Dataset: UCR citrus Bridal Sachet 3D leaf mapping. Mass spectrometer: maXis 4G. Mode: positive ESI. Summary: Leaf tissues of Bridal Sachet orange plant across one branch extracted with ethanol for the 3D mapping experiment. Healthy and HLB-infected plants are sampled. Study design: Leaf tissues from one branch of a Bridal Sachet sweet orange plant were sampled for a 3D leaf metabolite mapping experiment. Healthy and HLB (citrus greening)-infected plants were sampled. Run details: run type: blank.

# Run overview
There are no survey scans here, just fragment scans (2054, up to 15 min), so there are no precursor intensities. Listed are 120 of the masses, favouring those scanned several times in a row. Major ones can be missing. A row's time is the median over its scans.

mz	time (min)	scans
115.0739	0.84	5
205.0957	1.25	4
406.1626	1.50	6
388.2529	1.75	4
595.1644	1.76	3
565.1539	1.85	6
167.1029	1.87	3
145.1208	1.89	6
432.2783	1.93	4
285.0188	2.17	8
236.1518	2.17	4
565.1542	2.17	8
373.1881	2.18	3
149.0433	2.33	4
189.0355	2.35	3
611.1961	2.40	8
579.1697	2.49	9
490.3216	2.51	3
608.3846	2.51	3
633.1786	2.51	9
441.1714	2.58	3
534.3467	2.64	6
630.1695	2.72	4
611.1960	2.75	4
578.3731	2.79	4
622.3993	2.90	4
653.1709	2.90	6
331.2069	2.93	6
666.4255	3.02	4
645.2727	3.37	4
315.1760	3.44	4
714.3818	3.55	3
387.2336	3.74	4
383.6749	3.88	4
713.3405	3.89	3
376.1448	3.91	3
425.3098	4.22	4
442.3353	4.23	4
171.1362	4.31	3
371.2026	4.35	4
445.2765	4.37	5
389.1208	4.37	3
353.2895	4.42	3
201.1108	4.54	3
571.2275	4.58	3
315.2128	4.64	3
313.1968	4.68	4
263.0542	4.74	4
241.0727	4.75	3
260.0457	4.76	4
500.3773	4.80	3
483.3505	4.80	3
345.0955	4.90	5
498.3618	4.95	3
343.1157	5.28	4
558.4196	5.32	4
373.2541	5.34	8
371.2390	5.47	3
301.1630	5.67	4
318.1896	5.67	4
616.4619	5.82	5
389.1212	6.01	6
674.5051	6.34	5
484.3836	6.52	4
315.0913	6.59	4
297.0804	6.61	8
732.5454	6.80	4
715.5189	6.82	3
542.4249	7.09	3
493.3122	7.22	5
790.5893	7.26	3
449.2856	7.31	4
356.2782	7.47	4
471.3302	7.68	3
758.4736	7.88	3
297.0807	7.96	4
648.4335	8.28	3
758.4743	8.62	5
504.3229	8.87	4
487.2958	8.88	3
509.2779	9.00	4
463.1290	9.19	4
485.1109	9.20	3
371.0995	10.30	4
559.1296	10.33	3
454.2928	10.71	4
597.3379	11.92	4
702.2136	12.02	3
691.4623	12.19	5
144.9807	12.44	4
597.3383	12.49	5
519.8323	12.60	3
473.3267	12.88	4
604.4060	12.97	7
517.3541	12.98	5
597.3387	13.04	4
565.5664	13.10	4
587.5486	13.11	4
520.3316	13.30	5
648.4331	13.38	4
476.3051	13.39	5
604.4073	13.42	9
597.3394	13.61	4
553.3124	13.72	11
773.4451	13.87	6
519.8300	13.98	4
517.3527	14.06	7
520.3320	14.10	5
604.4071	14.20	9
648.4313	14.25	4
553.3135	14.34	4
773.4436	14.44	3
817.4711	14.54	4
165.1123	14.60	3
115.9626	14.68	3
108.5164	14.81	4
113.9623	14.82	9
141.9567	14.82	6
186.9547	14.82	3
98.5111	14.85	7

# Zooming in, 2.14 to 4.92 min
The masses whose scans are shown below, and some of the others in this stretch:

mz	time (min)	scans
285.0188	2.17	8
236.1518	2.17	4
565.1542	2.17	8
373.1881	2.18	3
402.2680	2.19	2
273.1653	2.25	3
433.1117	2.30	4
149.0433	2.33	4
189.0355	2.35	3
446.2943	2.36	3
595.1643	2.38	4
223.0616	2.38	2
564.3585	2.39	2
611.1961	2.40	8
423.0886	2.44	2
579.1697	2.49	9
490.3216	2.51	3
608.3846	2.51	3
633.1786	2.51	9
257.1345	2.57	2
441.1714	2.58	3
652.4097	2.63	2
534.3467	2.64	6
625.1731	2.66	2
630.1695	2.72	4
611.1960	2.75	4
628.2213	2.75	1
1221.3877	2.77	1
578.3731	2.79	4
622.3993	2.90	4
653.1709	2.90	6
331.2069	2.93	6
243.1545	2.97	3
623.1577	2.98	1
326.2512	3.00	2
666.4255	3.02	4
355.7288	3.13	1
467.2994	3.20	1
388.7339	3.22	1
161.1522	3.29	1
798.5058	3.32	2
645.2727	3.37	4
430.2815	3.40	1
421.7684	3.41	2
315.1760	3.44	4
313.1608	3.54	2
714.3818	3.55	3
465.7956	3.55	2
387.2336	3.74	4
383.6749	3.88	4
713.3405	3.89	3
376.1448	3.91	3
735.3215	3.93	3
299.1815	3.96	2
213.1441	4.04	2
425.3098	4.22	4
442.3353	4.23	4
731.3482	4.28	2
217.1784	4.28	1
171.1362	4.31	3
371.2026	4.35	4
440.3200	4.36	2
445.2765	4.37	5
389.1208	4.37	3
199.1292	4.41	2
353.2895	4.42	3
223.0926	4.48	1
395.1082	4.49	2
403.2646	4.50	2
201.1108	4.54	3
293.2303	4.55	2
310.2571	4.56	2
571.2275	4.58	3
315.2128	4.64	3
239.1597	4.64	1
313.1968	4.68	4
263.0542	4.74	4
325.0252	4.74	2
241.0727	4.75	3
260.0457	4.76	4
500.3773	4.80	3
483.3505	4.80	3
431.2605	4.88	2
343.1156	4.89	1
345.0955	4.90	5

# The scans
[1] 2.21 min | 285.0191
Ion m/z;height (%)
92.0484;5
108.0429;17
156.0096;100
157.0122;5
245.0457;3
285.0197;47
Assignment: Best structure, with high confidence: Sulfachloropyridazine, Nc1ccc(S(=O)(=O)Nc2ccc(Cl)nn2)cc1 (C10H9ClN4O2S, [M+H]+).
Annotated peaks:
  92.0484: C6H6N+ (*c1ccc(N)cc1)
  285.0197: precursor
Possible structures for C10H9ClN4O2S [M+H]+ (probability):
  Sulfachloropyridazine, Nc1ccc(S(=O)(=O)Nc2ccc(Cl)nn2)cc1 (0.91)
  Sulfaclozine, Nc1ccc(S(=O)(=O)Nc2cncc(Cl)n2)cc1 (0.04)
  other (0.05)

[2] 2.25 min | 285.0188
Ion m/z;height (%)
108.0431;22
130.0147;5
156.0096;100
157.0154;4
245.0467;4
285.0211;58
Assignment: Likely Sulfachloropyridazine, Nc1ccc(S(=O)(=O)Nc2ccc(Cl)nn2)cc1 (C10H9ClN4O2S, [M+H]+).
Annotated peaks:
  108.0431: C6H6NO+
  130.0147: C4H5ClN3+ (*Nc1ccc(Cl)nn1)
  285.0211: precursor
Possible structures for C10H9ClN4O2S [M+H]+ (probability):
  Sulfachloropyridazine, Nc1ccc(S(=O)(=O)Nc2ccc(Cl)nn2)cc1 (0.88)
  Sulfaclozine, Nc1ccc(S(=O)(=O)Nc2cncc(Cl)n2)cc1 (0.04)
  other (0.08)

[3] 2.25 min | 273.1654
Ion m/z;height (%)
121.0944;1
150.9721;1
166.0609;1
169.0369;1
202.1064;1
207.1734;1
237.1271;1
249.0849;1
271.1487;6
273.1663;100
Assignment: Ion formula probably C12H26NaO5+. Another ion of the same compound would help confirm this.

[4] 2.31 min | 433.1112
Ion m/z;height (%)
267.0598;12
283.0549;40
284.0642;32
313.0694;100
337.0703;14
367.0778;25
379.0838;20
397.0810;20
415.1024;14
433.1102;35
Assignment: Ion formula C21H21O10+; adduct and structure open. Likely class: Flavonoids. May be an in-source fragment.
Annotated peaks:
  313.0694: C17H13O6+
  337.0703: C19H13O6+
  367.0778: C20H15O7+
  415.1024: C21H19O9+
  433.1102: precursor

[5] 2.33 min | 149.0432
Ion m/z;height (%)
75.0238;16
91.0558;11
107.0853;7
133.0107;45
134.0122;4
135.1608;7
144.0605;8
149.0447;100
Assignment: Ion formula probably C5H9O5+. This scan alone may not settle the call.

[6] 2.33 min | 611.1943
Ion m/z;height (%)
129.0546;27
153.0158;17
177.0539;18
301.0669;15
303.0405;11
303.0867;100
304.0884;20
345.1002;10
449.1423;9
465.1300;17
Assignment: Ion C28H35O15+, likely [M+H]+ of C28H34O15; structure open.
Annotated peaks:
  129.0546: C6H9O3+
  177.0539: C10H9O3+
  301.0669: C16H13O6+
  303.0867: C16H15O6+
  345.1002: C11H21O12+
  449.1423: C22H25O10+
Possible structures for C28H34O15 [M+H]+ (probability):
  Neohesperidin, COc1ccc(C2CC(=O)c3c(O)cc(OC4OC(CO)C(O)C(O)C4OC4OC(C)C(O)C(O)C4O)cc3O2)cc1O (0.16)
  Hesperidin, COc1ccc(C2CC(=O)c3c(O)cc(OC4OC(COC5OC(C)C(O)C(O)C5O)C(O)C(O)C4O)cc3O2)cc1O (0.11)
  Clematin, COc1cc(C2CC(=O)c3c(O)cc(OC4OC(COC5OC(C)C(O)C(O)C5O)C(O)C(O)C4O)cc3O2)ccc1O (0.08)
  COc1ccc(C=CC(=O)c2c(O)cc(OC3OC(CO)C(O)C(O)C3OC3OC(C)C(O)C(O)C3O)cc2O)cc1O (0.06)
  COc1cc(C2CC(=O)c3c(O)cc(OC4OC(CO)C(O)C(O)C4OC4OC(C)C(O)C(O)C4O)cc3O2)ccc1O (0.03)
  other (0.56)

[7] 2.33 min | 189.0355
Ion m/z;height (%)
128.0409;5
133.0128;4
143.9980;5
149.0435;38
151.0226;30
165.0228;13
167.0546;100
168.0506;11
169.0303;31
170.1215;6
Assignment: Likely siloxane background ion.

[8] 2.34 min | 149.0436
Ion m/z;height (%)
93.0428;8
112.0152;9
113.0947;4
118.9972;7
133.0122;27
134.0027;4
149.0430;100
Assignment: Ion formula probably C5H9O5+. This scan alone may not settle the call.
Annotated peaks:
  118.9972: C3H3O5+
  133.0122: C4H5O5+
  149.0430: precursor
Possible structures for C5H8O5 [M+H]+ (probability):
  Ribono-1,4-lactone, O=C1OC(CO)C(O)C1O (0.13)
  other (0.87)

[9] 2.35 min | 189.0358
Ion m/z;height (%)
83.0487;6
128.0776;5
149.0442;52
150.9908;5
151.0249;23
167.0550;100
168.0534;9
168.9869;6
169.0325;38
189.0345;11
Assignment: Likely siloxane background ion.

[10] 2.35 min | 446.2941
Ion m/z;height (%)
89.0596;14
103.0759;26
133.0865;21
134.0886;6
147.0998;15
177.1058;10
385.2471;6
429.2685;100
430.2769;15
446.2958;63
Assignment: Ion C19H44NO10+, likely [M+NH4]+ of C19H40O10; structure open.
Annotated peaks:
  89.0596: C4H9O2+
  103.0759: C5H11O2+
  133.0865: C6H13O3+
  147.0998: C7H15O3+
  429.2685: C19H41O10+
  446.2958: precursor
Possible structures for C19H40O10 [M+NH4]+ (probability):
  nonaethylene glycol monomethyl ether, COCCOCCOCCOCCOCCOCCOCCOCCOCCO (0.51)
  CC(CO)OCCOCCOCCOCCOCCOCCOCCOCCO (in silico) (0.03)
  other (0.46)

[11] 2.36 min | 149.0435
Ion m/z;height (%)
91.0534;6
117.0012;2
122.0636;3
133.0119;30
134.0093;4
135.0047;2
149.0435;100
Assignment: Ion C5H9O5+, likely [M+H]+ of C5H8O5; structure open. This scan alone may not settle the call.
Annotated peaks:
  133.0119: C4H5O5+
  149.0435: precursor
Possible structures for C5H8O5 [M+H]+ (probability):
  Ribono-1,4-lactone, O=C1OC(CO)C(O)C1O (0.30)
  Citramalic acid, CC(O)(CC(=O)O)C(=O)O (0.03)
  other (0.67)

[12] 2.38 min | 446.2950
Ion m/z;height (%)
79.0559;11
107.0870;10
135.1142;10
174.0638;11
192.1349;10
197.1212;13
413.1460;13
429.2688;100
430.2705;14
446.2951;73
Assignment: Ion C19H44NO10+, likely [M+NH4]+ of C19H40O10; structure open. This scan alone may not settle the call.
Annotated peaks:
  429.2688: C19H41O10+
  446.2951: precursor
Possible structures for C19H40O10 [M+NH4]+ (probability):
  nonaethylene glycol monomethyl ether, COCCOCCOCCOCCOCCOCCOCCOCCOCCO (0.42)
  other (0.58)

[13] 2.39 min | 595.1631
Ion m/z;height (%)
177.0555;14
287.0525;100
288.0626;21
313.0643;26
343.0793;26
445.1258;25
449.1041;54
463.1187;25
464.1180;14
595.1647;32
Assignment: Ion formula probably C27H31O15+.
Annotated peaks:
  177.0555: C10H9O3+
  287.0525: C15H11O6+
  343.0793: C18H15O7+
  445.1258: C26H21O7+
  449.1041: C21H21O11+
  463.1187: C22H23O11+
  595.1647: precursor

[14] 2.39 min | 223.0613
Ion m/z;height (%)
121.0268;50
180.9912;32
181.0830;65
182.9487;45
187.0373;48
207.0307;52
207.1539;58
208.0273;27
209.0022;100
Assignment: Ion formula probably C11H11O5+. May be an in-source fragment.

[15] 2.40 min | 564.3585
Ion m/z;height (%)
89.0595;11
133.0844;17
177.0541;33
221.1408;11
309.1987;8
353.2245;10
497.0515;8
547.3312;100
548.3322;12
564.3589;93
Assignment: Likely dodecaethylene glycol, OCCOCCOCCOCCOCCOCCOCCOCCOCCOCCOCCOCCO (C24H50O13, [M+NH4]+). This scan alone may not settle the call.
Annotated peaks:
  89.0595: C4H9O2+ (*CCOCCO)
  133.0844: C6H13O3+ (*CCOCCOCCO)
  177.0541: C10H9O3+
  547.3312: C24H51O13+
  564.3589: precursor
Possible structures for C24H50O13 [M+NH4]+ (probability):
  dodecaethylene glycol, OCCOCCOCCOCCOCCOCCOCCOCCOCCOCCOCCOCCO (0.78)
  other (0.22)

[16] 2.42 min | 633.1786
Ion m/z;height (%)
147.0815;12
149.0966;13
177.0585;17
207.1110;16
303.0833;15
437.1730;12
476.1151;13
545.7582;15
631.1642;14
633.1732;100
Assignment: Ion formula probably C28H34NaO15+. This scan alone may not settle the call.
Annotated peaks:
  149.0966: C10H13O+
  633.1732: precursor

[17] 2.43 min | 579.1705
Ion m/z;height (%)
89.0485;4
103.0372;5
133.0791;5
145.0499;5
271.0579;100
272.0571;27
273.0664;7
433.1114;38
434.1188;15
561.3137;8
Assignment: Tentatively Isorhoifolin, CC1OC(OCC2OC(Oc3cc(O)c4c(=O)cc(-c5ccc(O)cc5)oc4c3)C(O)C(O)C2O)C(O)C(O)C1O or a related isomer (C27H30O14, [M+H]+).
Annotated peaks:
  103.0372: C4H7O3+
  145.0499: C6H9O4+
  271.0579: C15H11O5+
  433.1114: C21H21O10+

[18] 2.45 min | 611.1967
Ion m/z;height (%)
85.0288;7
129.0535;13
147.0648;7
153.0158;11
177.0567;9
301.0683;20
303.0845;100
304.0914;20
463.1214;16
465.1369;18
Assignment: Tentatively Hesperidin, COc1ccc(C2CC(=O)c3c(O)cc(OC4OC(COC5OC(C)C(O)C(O)C5O)C(O)C(O)C4O)cc3O2)cc1O or a related isomer (C28H34O15, [M+H]+).
Annotated peaks:
  85.0288: C4H5O2+
  129.0535: C6H9O3+
  147.0648: C6H11O4+
  301.0683: C16H13O6+
  303.0845: C16H15O6+
  463.1214: C22H23O11+
  465.1369: C22H25O11+

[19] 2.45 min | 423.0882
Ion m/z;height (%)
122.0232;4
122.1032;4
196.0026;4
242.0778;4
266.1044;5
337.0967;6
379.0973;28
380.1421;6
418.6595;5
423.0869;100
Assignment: Ion formula probably C17H20NaO11+. This scan alone may not settle the call.

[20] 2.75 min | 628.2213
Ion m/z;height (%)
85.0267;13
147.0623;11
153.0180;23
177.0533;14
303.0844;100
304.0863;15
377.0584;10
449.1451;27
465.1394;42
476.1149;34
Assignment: Ion formula C28H38NO15+; adduct and structure open.
Annotated peaks:
  85.0267: C4H5O2+
  153.0180: C7H5O4+
  177.0533: C10H9O3+
  303.0844: C16H15O6+
  465.1394: C22H25O11+

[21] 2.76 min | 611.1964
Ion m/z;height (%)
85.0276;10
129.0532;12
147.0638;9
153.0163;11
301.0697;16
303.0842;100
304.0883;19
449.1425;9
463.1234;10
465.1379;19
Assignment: Tentative: Hesperidin (C28H34O15, [M+H]+), COc1ccc(C2CC(=O)c3c(O)cc(OC4OC(COC5OC(C)C(O)C(O)C5O)C(O)C(O)C4O)cc3O2)cc1O, or a close isomer. Alternative with the same formula: 7-[(2-O-alpha-L-Rhamnopyranosyl-beta-D-glucopyranosyl)oxy]-4',5-dihydroxy-3'-methoxyflavanone (COc1cc(C2CC(=O)c3c(O)cc(OC4OC(CO)C(O)C(O)C4OC4OC(C)C(O)C(O)C4O)cc3O2)ccc1O).
Annotated peaks:
  85.0276: C4H5O2+
  129.0532: C6H9O3+
  147.0638: C6H11O4+
  153.0163: C7H5O4+
  303.0842: C16H15O6+
  449.1425: C22H25O10+
  465.1379: C22H25O11+

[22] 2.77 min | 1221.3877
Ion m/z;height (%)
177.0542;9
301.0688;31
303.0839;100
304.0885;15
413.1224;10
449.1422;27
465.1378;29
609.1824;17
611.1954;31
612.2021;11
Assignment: Appears at about the same time as scan 21, and together they fit one molecule, C28H34O15, as [M+H]+ there and [2M+H]+ here. That would make the ion C56H69O30+.
Annotated peaks:
  177.0542: C10H9O3+
  301.0688: C16H13O6+
  303.0839: C16H15O6+
  413.1224: C22H21O8+
  449.1422: C22H25O10+
  465.1378: C22H25O11+

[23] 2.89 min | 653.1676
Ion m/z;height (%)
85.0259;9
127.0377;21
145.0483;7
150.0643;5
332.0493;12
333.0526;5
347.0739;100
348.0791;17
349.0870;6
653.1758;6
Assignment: Ion C29H33O17+, likely [M+H]+ of C29H32O17; structure open.
Annotated peaks:
  127.0377: C6H7O3+
  145.0483: C6H9O4+
  347.0739: C17H15O8+
  349.0870: C24H13O3+
  653.1758: precursor
Possible structures for C29H32O17 [M+H]+ (probability):
  COc1cc(-c2oc3c(OC)c(O)cc(O)c3c(=O)c2OC2OC(COC(=O)CC(C)(O)CC(=O)O)C(O)C(O)C2O)ccc1O (0.29)
  COc1cc(-c2oc3cc(O)c(OC)c(O)c3c(=O)c2OC2OC(COC(=O)CC(C)(O)CC(=O)O)C(O)C(O)C2O)ccc1O (in silico) (0.07)
  other (0.64)

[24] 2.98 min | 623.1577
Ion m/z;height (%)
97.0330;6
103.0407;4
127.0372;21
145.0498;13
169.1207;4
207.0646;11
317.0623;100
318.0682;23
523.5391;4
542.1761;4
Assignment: Ion C28H31O16+, likely [M+H]+ of C28H30O16; structure open. Likely class: Flavonoids.
Annotated peaks:
  127.0372: C6H7O3+
  145.0498: C6H9O4+
  207.0646: C11H11O4+
  317.0623: C16H13O7+

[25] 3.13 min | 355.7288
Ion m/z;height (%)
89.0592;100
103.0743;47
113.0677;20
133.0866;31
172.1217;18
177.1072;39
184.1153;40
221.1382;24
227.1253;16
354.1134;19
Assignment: By mass alone: 89.0592 C4H9O2+. Commonly read as 89.0592 (polyethylene glycol unit), though other structures fit.

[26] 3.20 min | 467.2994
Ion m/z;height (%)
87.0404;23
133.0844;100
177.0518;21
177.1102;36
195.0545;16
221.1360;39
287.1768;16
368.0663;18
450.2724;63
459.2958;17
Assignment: Losses from the precursor: NH3 to 450.2724.

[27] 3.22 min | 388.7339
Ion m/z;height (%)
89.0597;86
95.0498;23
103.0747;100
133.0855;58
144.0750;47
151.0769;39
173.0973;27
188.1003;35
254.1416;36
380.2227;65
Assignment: By mass alone: 144.0750 C5H10N3O2+, 89.0597 C4H9O2+. Commonly read as 89.0597 (polyethylene glycol unit), though other structures fit.

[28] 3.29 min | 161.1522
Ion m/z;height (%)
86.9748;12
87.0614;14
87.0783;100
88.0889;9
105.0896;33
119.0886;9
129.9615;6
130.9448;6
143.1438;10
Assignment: Ion formula probably C9H21O2+. This scan alone may not settle the call. Some main peaks are unassigned, so the spectrum may be mixed.

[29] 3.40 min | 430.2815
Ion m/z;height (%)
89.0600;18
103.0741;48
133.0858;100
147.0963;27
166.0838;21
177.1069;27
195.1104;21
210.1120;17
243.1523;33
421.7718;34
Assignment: By mass alone: 89.0600 C4H9O2+. Commonly read as 89.0600 (polyethylene glycol unit), though other structures fit.

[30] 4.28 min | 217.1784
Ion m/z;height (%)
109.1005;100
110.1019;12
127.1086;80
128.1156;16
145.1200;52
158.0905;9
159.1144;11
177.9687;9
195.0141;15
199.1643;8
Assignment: Ion formula C12H25O3+; adduct and structure open. This scan alone may not settle the call. Some main peaks are unassigned, so the spectrum may be mixed.

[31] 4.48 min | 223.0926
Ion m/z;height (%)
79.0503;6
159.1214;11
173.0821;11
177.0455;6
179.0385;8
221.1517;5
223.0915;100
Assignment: Ion formula probably C10H16NaO4+. Another ion of the same compound would help confirm this.

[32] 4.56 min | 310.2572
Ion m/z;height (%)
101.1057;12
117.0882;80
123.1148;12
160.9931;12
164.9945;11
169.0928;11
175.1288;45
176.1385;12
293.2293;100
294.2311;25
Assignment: Ion formula C15H36NO5+; adduct and structure open. This scan alone may not settle the call. Some main peaks are unassigned, so the spectrum may be mixed.

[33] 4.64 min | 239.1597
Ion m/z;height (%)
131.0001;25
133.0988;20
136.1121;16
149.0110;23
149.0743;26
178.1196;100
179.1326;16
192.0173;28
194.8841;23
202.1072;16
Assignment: By mass alone: 136.1121 C9H14N+.

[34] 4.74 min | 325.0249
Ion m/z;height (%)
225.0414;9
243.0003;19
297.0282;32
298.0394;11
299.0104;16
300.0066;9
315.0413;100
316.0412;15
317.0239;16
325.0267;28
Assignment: Losses from the precursor: CO to 297.0282.

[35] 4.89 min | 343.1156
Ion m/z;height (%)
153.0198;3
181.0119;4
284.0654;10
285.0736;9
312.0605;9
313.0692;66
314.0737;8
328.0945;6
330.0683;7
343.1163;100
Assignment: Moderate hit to 6-Demethoxytangeretin, COc1ccc(-c2cc(=O)c3c(OC)cc(OC)c(OC)c3o2)cc1; C19H18O6 as [M+H]+. The formula is firmer than the structure.
Annotated peaks:
  181.0119: C8H5O5+
  285.0736: C16H13O5+
  313.0692: C17H13O6+
  343.1163: precursor

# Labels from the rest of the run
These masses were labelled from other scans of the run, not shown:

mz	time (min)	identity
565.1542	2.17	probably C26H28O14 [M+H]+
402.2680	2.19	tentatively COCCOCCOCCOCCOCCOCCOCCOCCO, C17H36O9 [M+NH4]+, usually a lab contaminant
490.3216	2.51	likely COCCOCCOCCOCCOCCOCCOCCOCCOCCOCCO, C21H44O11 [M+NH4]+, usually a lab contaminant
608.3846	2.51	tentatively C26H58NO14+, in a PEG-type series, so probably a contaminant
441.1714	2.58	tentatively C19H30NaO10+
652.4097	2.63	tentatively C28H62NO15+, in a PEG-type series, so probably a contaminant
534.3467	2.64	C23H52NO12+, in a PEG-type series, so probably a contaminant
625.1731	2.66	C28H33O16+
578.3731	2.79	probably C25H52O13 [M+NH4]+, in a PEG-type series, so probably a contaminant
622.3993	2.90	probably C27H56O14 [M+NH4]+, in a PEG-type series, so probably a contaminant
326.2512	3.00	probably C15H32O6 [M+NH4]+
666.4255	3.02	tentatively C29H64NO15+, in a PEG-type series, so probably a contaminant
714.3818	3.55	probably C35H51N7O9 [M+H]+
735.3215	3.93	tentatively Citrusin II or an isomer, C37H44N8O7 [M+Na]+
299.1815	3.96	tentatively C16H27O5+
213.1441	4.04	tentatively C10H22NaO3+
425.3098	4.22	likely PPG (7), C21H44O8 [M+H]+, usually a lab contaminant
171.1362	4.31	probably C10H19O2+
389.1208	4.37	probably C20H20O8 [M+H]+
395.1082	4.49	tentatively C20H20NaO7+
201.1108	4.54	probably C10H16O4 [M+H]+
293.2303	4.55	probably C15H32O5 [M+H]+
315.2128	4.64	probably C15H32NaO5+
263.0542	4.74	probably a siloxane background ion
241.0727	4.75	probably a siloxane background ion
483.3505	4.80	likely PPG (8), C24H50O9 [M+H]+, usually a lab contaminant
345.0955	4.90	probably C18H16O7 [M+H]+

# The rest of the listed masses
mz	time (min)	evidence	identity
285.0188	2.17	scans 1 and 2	Sulfachloropyridazine, C10H9ClN4O2S [M+H]+, often an added standard
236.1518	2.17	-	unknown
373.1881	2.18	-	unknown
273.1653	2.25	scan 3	tentatively C12H26NaO5+
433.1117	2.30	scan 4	C21H21O10+
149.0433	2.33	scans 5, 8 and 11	probably C5H8O5 [M+H]+
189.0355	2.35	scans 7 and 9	probably a siloxane background ion
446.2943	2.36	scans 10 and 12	probably C19H40O10 [M+NH4]+, in a PEG-type series, so probably a contaminant
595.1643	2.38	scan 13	tentatively C27H31O15+
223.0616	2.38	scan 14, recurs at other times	tentatively C11H11O5+ (perhaps background, or a peak's tail)
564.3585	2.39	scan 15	likely dodecaethylene glycol, C24H50O13 [M+NH4]+, usually a lab contaminant
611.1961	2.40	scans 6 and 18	tentatively Hesperidin or an isomer, C28H34O15 [M+H]+
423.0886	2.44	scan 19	tentatively C17H20NaO11+
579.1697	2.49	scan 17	tentatively Isorhoifolin or an isomer, C27H30O14 [M+H]+
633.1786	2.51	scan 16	tentatively C28H34NaO15+
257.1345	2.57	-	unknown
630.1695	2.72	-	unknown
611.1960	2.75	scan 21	tentatively Hesperidin or an isomer, C28H34O15 [M+H]+
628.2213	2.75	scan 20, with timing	probably [M+NH4]+ of the molecule that gives 611.1960 (tentatively Hesperidin or an isomer)
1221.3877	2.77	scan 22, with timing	probably [2M+H]+ of the molecule that gives 611.1960 (tentatively Hesperidin or an isomer)
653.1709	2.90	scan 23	probably C29H32O17 [M+H]+
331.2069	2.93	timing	probably [M+Na]+ of the molecule that gives 326.2512 (C15H32O6)
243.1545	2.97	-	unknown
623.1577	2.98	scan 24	probably C28H30O16 [M+H]+
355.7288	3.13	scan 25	unknown
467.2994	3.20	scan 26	unknown
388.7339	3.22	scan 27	unknown
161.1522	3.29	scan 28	tentatively C9H21O2+ (the spectrum may be mixed)
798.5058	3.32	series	likely a PEG-type polymer or detergent, one of a series with steps of C2H4O
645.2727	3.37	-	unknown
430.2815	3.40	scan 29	unknown
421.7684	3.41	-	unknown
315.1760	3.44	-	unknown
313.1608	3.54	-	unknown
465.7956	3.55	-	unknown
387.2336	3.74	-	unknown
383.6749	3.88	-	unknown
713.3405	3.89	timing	probably [M+H]+ of the molecule that gives 735.3215 (tentatively Citrusin II or an isomer)
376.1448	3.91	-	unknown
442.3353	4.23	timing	probably [M+NH4]+ of the molecule that gives 425.3098 (likely PPG (7)), usually a lab contaminant
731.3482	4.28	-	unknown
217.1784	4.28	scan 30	probably C12H25O3+ (the spectrum may be mixed)
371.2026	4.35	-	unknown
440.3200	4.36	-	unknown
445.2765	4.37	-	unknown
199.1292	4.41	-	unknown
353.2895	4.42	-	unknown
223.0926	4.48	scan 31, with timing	probably [M+Na]+ of the molecule that gives 201.1108 (C10H16O4)
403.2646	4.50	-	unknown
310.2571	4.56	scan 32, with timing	probably [M+NH4]+ of the molecule that gives 293.2303 (C15H32O5)
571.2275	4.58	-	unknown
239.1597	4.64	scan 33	unknown
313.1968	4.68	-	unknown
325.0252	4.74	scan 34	unknown
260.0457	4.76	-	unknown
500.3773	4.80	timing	probably [M+NH4]+ of the molecule that gives 483.3505 (likely PPG (8)), usually a lab contaminant
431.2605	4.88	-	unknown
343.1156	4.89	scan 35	tentatively 6-Demethoxytangeretin or an isomer, C19H18O6 [M+H]+

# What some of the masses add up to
- At 2.75 min, 3 masses probably come from one molecule, tentatively Hesperidin or an isomer (C28H34O15): 611.1960 [M+H]+, 628.2213 [M+NH4]+ and 1221.3877 [2M+H]+.
- At 3.00 min, 2 masses probably come from one molecule, C15H32O6: 326.2512 [M+NH4]+ and 331.2069 [M+Na]+.
- At 3.93 min, 2 masses probably come from one molecule, tentatively Citrusin II or an isomer (C37H44N8O7): 735.3215 [M+Na]+ and 713.3405 [M+H]+.
- At 4.22 min, 2 masses probably come from one molecule, likely PPG (7) (C21H44O8), usually a lab contaminant: 425.3098 [M+H]+ and 442.3353 [M+NH4]+.
- At 4.54 min, 2 masses probably come from one molecule, C10H16O4: 201.1108 [M+H]+ and 223.0926 [M+Na]+.
- At 4.55 min, 2 masses probably come from one molecule, C15H32O5: 293.2303 [M+H]+ and 310.2571 [M+NH4]+.
- At 4.80 min, 2 masses probably come from one molecule, likely PPG (8) (C24H50O9), usually a lab contaminant: 483.3505 [M+H]+ and 500.3773 [M+NH4]+.